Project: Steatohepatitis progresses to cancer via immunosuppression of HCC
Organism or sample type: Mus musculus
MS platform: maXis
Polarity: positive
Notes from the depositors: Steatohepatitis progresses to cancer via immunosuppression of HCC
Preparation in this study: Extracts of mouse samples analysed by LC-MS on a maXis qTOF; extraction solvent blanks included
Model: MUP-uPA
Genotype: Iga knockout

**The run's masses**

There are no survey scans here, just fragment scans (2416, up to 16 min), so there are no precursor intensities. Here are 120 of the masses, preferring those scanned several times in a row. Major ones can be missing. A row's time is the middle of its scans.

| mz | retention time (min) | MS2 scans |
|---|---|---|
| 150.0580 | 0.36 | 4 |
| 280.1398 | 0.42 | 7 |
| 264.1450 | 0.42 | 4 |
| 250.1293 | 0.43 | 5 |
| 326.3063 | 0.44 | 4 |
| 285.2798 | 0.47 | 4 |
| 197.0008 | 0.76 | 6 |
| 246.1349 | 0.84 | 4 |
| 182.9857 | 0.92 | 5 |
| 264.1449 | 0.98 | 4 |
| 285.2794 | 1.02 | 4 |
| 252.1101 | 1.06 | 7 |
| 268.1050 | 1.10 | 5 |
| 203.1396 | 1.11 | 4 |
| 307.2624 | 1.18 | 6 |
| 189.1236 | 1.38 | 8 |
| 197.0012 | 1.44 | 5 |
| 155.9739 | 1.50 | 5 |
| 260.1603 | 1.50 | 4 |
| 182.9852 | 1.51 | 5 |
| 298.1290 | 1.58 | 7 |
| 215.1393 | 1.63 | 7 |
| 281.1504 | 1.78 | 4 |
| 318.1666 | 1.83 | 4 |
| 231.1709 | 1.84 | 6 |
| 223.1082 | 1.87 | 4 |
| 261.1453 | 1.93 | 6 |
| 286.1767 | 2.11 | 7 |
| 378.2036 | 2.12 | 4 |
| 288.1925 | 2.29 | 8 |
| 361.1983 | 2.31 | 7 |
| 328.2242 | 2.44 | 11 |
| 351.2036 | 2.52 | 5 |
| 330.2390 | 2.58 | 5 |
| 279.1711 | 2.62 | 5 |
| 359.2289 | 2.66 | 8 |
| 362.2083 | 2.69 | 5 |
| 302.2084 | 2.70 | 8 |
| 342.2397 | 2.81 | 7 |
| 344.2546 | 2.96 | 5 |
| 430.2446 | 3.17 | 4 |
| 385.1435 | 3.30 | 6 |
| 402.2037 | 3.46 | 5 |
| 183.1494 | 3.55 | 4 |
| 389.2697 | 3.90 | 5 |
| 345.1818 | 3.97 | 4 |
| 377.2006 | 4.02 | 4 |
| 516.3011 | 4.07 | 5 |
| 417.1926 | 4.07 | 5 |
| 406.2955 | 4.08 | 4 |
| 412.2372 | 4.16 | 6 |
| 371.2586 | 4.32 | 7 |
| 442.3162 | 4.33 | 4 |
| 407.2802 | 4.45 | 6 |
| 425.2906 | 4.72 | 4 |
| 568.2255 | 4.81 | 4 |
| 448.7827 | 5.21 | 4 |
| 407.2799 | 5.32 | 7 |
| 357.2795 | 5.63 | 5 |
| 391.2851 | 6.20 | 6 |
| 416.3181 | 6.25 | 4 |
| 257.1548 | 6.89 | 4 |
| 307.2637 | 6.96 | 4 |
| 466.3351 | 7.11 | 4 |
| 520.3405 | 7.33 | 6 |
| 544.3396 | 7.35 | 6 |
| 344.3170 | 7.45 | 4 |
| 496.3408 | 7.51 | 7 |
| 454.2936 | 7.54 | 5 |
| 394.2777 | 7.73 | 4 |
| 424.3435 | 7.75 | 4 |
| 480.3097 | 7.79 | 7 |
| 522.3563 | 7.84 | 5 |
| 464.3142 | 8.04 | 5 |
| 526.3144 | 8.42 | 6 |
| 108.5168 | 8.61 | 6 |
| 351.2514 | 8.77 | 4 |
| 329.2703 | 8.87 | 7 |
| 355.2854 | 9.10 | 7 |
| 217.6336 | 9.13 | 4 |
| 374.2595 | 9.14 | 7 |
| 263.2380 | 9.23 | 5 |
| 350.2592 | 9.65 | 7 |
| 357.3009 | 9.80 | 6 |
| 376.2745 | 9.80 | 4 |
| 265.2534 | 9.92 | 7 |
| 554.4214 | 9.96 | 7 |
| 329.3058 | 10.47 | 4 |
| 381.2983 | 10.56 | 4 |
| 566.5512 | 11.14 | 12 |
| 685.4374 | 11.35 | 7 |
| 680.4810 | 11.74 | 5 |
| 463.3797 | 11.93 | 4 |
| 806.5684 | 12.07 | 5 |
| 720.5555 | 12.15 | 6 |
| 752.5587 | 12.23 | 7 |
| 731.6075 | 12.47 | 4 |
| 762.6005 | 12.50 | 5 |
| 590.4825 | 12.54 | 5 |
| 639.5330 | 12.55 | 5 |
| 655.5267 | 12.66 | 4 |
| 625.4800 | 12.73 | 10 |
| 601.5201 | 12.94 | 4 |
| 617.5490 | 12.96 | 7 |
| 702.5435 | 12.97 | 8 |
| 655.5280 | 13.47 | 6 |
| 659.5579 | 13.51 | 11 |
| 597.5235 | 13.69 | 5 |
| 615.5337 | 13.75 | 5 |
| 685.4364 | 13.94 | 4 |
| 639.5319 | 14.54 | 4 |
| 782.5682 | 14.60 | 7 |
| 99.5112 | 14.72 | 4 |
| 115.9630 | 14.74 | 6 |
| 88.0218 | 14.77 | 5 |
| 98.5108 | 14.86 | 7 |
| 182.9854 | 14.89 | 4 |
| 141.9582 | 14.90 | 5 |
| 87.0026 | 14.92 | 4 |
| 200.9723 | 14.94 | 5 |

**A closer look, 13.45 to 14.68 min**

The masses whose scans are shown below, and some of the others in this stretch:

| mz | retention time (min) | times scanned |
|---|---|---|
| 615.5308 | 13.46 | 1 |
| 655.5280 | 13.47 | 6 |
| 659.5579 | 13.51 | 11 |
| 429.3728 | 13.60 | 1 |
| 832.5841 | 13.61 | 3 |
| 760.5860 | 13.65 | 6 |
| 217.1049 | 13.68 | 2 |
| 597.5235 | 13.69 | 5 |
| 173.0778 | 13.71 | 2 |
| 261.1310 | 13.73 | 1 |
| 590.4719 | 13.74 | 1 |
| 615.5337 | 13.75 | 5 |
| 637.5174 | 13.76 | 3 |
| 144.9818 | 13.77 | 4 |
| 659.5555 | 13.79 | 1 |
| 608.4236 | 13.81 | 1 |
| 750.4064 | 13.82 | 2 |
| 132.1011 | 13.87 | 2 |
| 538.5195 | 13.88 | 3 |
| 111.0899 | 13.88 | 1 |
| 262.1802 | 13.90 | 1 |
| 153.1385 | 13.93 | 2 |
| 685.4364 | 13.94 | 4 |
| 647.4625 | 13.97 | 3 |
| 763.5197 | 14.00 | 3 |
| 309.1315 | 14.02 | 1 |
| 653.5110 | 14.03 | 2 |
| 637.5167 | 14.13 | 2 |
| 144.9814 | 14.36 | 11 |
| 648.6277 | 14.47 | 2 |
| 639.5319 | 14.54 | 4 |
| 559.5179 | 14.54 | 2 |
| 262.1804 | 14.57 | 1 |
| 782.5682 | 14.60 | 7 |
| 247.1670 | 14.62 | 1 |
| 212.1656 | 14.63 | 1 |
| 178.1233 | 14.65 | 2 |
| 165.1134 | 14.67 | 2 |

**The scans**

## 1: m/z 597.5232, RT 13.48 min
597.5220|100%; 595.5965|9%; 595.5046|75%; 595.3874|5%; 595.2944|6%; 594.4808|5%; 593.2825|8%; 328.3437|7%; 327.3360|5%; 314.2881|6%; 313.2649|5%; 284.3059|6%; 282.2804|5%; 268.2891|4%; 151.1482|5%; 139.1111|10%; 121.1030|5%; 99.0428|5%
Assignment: Small ions: 151.1482 C11H19+. Formula candidates: C35H69N2O5+, score 0.08. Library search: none.

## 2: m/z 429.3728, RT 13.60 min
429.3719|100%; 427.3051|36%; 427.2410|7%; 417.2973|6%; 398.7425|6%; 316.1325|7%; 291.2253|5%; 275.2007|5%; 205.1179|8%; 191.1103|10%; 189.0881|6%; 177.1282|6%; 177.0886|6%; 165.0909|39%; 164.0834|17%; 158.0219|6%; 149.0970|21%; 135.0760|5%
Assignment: Ion formula C29H49O2+; adduct and structure open.

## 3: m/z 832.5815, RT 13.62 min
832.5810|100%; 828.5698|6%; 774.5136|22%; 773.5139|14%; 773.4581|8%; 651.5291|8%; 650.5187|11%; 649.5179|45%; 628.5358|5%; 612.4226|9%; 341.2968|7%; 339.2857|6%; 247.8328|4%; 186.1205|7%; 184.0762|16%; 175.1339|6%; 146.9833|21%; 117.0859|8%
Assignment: C46H84NNaO8P+; most likely C46H84NO8P as [M+Na]+. No structure assigned. Estimated probability 0.75. Likely class: Glycerophospholipids.
Peaks:
  832.5810 precursor
  773.5139 C43H75NaO8P+ loss of C3H9N
  628.5358 C35H76NNaO4P+
  339.2857 C19H40NaO3+
  184.0762 C12H10NO+
  175.1339 C9H19O3+
  146.9833 C4H4O4P+

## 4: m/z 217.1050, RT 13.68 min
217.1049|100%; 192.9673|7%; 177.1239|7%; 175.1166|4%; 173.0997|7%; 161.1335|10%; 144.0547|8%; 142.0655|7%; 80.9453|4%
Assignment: Likely inorganic or metal-containing ion. A better scan would help confirm this. Estimated probability 0.78.

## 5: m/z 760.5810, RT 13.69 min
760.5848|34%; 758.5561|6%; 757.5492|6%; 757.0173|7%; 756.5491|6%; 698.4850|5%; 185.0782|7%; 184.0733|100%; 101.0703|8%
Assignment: Likely the lipid PC 34:1 (C42H82NO8P, [M+H]+). Estimated probability 0.75.
Peaks:
  760.5848 precursor
  184.0733 C5H15NO4P+

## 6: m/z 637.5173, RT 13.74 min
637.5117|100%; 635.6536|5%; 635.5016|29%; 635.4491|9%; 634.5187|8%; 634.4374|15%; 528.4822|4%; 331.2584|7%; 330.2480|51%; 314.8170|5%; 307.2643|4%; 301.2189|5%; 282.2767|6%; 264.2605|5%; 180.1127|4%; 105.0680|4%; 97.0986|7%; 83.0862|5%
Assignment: Ion formula probably C40H70NaO4+. This ion alone may not settle the call.

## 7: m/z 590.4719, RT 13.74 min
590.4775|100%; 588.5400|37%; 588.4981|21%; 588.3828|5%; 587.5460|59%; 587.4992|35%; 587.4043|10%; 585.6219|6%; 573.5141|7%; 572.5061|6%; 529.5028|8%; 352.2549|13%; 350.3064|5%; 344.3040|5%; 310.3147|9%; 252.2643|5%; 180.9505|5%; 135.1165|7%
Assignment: Ion formula probably C34H65NNaO5+. This ion alone may not settle the call. Much of the strong signal is not assigned to this ion.

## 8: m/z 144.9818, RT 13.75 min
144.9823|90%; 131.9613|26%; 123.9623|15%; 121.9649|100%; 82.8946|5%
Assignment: Likely inorganic or metal-containing ion. Estimated probability 0.80.

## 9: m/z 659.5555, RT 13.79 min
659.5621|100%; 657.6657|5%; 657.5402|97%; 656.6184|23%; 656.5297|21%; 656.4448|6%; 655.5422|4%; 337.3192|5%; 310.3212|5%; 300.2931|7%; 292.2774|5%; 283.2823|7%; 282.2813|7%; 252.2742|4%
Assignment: Likely inorganic or metal-containing ion. A better scan would help confirm this. Estimated probability 0.78.

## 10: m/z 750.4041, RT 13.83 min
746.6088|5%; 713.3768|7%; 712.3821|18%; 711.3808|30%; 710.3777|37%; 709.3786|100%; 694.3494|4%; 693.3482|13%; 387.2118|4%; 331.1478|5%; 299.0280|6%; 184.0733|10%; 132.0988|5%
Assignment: Formula candidates: C32H65NO16P+, score 0.15. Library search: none.

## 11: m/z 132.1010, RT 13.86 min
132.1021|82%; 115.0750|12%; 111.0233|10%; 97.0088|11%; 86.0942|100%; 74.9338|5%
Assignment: Ion formula probably C6H14NO2+. A better scan would help confirm this.

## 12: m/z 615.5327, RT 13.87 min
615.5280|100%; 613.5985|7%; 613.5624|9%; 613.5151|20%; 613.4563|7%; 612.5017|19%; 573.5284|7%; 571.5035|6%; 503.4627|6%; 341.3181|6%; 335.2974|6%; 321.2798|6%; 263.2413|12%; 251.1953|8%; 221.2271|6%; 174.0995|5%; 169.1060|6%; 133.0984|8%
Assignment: Ion formula probably C40H71O4+. A better scan would help confirm this.

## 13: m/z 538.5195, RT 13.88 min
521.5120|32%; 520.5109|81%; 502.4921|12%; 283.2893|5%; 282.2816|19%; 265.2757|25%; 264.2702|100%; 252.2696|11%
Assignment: Level 3: Cer 18:1;O2/16:0 | C34H67NO3 | [M+H]+.
Peaks:
  520.5109 C34H66NO2+ loss of H2O
  264.2702 C18H34N+
  252.2696 C17H34N+

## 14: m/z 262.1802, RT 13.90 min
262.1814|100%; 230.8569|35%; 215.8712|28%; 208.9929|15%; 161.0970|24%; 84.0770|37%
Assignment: Ion formula probably C16H24NO2+.

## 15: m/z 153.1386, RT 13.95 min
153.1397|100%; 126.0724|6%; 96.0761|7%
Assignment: Ion formula probably C9H17N2+. A better scan would help confirm this.

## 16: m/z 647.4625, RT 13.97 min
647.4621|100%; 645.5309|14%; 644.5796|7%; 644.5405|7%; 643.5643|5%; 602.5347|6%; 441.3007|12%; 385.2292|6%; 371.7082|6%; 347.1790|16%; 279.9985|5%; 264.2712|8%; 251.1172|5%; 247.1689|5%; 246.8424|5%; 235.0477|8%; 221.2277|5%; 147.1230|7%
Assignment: Small ions: 147.1230 C5H15N4O+. Formula: undetermined. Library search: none.

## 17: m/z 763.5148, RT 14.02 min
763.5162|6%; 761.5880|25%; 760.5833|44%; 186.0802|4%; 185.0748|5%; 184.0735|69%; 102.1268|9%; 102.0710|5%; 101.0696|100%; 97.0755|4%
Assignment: Small ions: 102.1268 C6H16N+, 101.0696 C4H9N2O+. Formula: undetermined. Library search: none.

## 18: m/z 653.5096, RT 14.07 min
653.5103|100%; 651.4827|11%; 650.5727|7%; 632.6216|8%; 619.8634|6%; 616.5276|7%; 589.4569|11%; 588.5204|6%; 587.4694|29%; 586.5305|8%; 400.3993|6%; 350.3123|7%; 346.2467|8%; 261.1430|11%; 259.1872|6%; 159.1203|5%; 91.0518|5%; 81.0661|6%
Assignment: Ion formula probably C40H70NaO5+. This ion alone may not settle the call.

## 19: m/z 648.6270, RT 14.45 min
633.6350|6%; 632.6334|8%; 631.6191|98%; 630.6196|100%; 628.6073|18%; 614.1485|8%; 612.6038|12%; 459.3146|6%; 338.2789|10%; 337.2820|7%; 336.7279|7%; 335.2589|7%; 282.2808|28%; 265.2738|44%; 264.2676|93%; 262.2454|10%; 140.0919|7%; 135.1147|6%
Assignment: The fragments point to ceramide: Cer 18:1;O2/24:1, C42H81NO3, [M+H]+.
Peaks:
  630.6196 C42H80NO2+ loss of H2O
  612.6038 C42H78NO+ loss of 2 H2O
  335.2589 C21H35O3+
  282.2808 C18H36NO+
  264.2676 C18H34N+

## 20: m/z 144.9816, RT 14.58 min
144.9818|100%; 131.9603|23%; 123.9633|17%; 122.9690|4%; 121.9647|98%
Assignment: Likely inorganic or metal-containing ion. Estimated probability 0.80.

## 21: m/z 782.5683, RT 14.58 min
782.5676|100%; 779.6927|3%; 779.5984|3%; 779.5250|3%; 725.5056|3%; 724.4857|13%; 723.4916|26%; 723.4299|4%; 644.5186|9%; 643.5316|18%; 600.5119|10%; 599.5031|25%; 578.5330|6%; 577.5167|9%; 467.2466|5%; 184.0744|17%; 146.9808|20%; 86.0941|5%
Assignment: C42H82NNaO8P+; most likely C42H82NO8P as [M+Na]+. No structure assigned. Estimated probability 0.79. Likely class: Glycerophospholipids.
Peaks:
  782.5676 precursor
  725.5056 C39H75NaO8P+ loss of C3H7N
  724.4857 C38H72NNaO8P+ loss of C4H10
  723.4916 C39H73NaO8P+ loss of C3H9N
  643.5316 C41H71O5+
  578.5330 C40H68NO+
  146.9808 C2H5NaO4P+

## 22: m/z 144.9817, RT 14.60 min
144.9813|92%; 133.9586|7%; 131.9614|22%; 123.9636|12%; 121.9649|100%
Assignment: Likely inorganic or metal-containing ion. Estimated probability 0.80.

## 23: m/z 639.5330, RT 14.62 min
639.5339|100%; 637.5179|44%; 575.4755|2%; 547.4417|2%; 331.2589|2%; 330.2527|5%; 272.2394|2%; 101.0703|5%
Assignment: Ion formula probably C40H72NaO4+. This ion alone may not settle the call.

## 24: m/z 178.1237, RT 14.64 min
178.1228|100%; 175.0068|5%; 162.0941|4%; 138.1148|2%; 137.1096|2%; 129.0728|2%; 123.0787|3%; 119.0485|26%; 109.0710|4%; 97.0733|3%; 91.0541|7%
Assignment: Ion formula C11H16NO+; adduct and structure open. Estimated probability 0.93.
Peaks:
  178.1228 precursor
  119.0485 C8H7O+ loss of C3H9N
  91.0541 C7H7+ loss of C4H9NO

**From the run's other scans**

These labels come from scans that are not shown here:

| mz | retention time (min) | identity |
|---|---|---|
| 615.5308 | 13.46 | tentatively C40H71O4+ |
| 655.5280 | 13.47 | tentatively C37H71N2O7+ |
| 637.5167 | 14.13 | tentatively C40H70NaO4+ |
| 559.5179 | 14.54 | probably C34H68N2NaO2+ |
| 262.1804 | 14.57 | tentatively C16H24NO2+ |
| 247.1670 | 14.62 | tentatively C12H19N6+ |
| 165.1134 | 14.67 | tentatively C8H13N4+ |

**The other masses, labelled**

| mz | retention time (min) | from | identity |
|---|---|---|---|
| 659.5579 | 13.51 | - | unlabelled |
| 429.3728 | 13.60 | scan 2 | probably C29H49O2+ |
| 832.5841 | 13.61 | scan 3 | probably C46H84NO8P [M+Na]+ |
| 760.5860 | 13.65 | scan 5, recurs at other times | likely PC 34:1, C42H82NO8P [M+H]+ (perhaps background, or a peak's tail) |
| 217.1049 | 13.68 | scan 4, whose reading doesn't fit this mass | unlabelled |
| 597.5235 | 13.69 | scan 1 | unlabelled |
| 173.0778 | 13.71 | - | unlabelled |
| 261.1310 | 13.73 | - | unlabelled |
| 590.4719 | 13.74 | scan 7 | tentatively C34H65NNaO5+ (the spectrum may be mixed) |
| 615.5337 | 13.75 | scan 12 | tentatively C40H71O4+ |
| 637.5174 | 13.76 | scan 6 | tentatively C40H70NaO4+ |
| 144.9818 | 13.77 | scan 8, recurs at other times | probably an inorganic or metal-containing ion (perhaps background, or a peak's tail) |
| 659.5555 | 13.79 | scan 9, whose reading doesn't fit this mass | unlabelled |
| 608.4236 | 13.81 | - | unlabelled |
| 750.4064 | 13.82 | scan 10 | unlabelled |
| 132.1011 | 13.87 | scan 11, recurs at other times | tentatively C6H14NO2+ (perhaps background, or a peak's tail) |
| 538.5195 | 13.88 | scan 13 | Cer 18:1;O2/16:0, C34H67NO3 [M+H]+ |
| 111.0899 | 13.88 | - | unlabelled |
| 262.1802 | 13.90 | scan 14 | tentatively C16H24NO2+ |
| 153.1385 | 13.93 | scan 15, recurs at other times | tentatively C9H17N2+ (perhaps background, or a peak's tail) |
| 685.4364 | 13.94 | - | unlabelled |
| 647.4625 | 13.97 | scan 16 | unlabelled |
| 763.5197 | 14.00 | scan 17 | unlabelled |
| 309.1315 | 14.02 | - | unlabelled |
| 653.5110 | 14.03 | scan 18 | tentatively C40H70NaO5+ |
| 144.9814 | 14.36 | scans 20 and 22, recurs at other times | probably an inorganic or metal-containing ion (perhaps background, or a peak's tail) |
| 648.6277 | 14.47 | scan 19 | Cer 18:1;O2/24:1, C42H81NO3 [M+H]+ |
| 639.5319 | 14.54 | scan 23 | tentatively C40H72NaO4+ |
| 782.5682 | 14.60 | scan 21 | probably C42H82NO8P [M+Na]+ |
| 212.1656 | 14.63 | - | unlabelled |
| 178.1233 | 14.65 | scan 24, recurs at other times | C11H16NO+ (perhaps background, or a peak's tail) |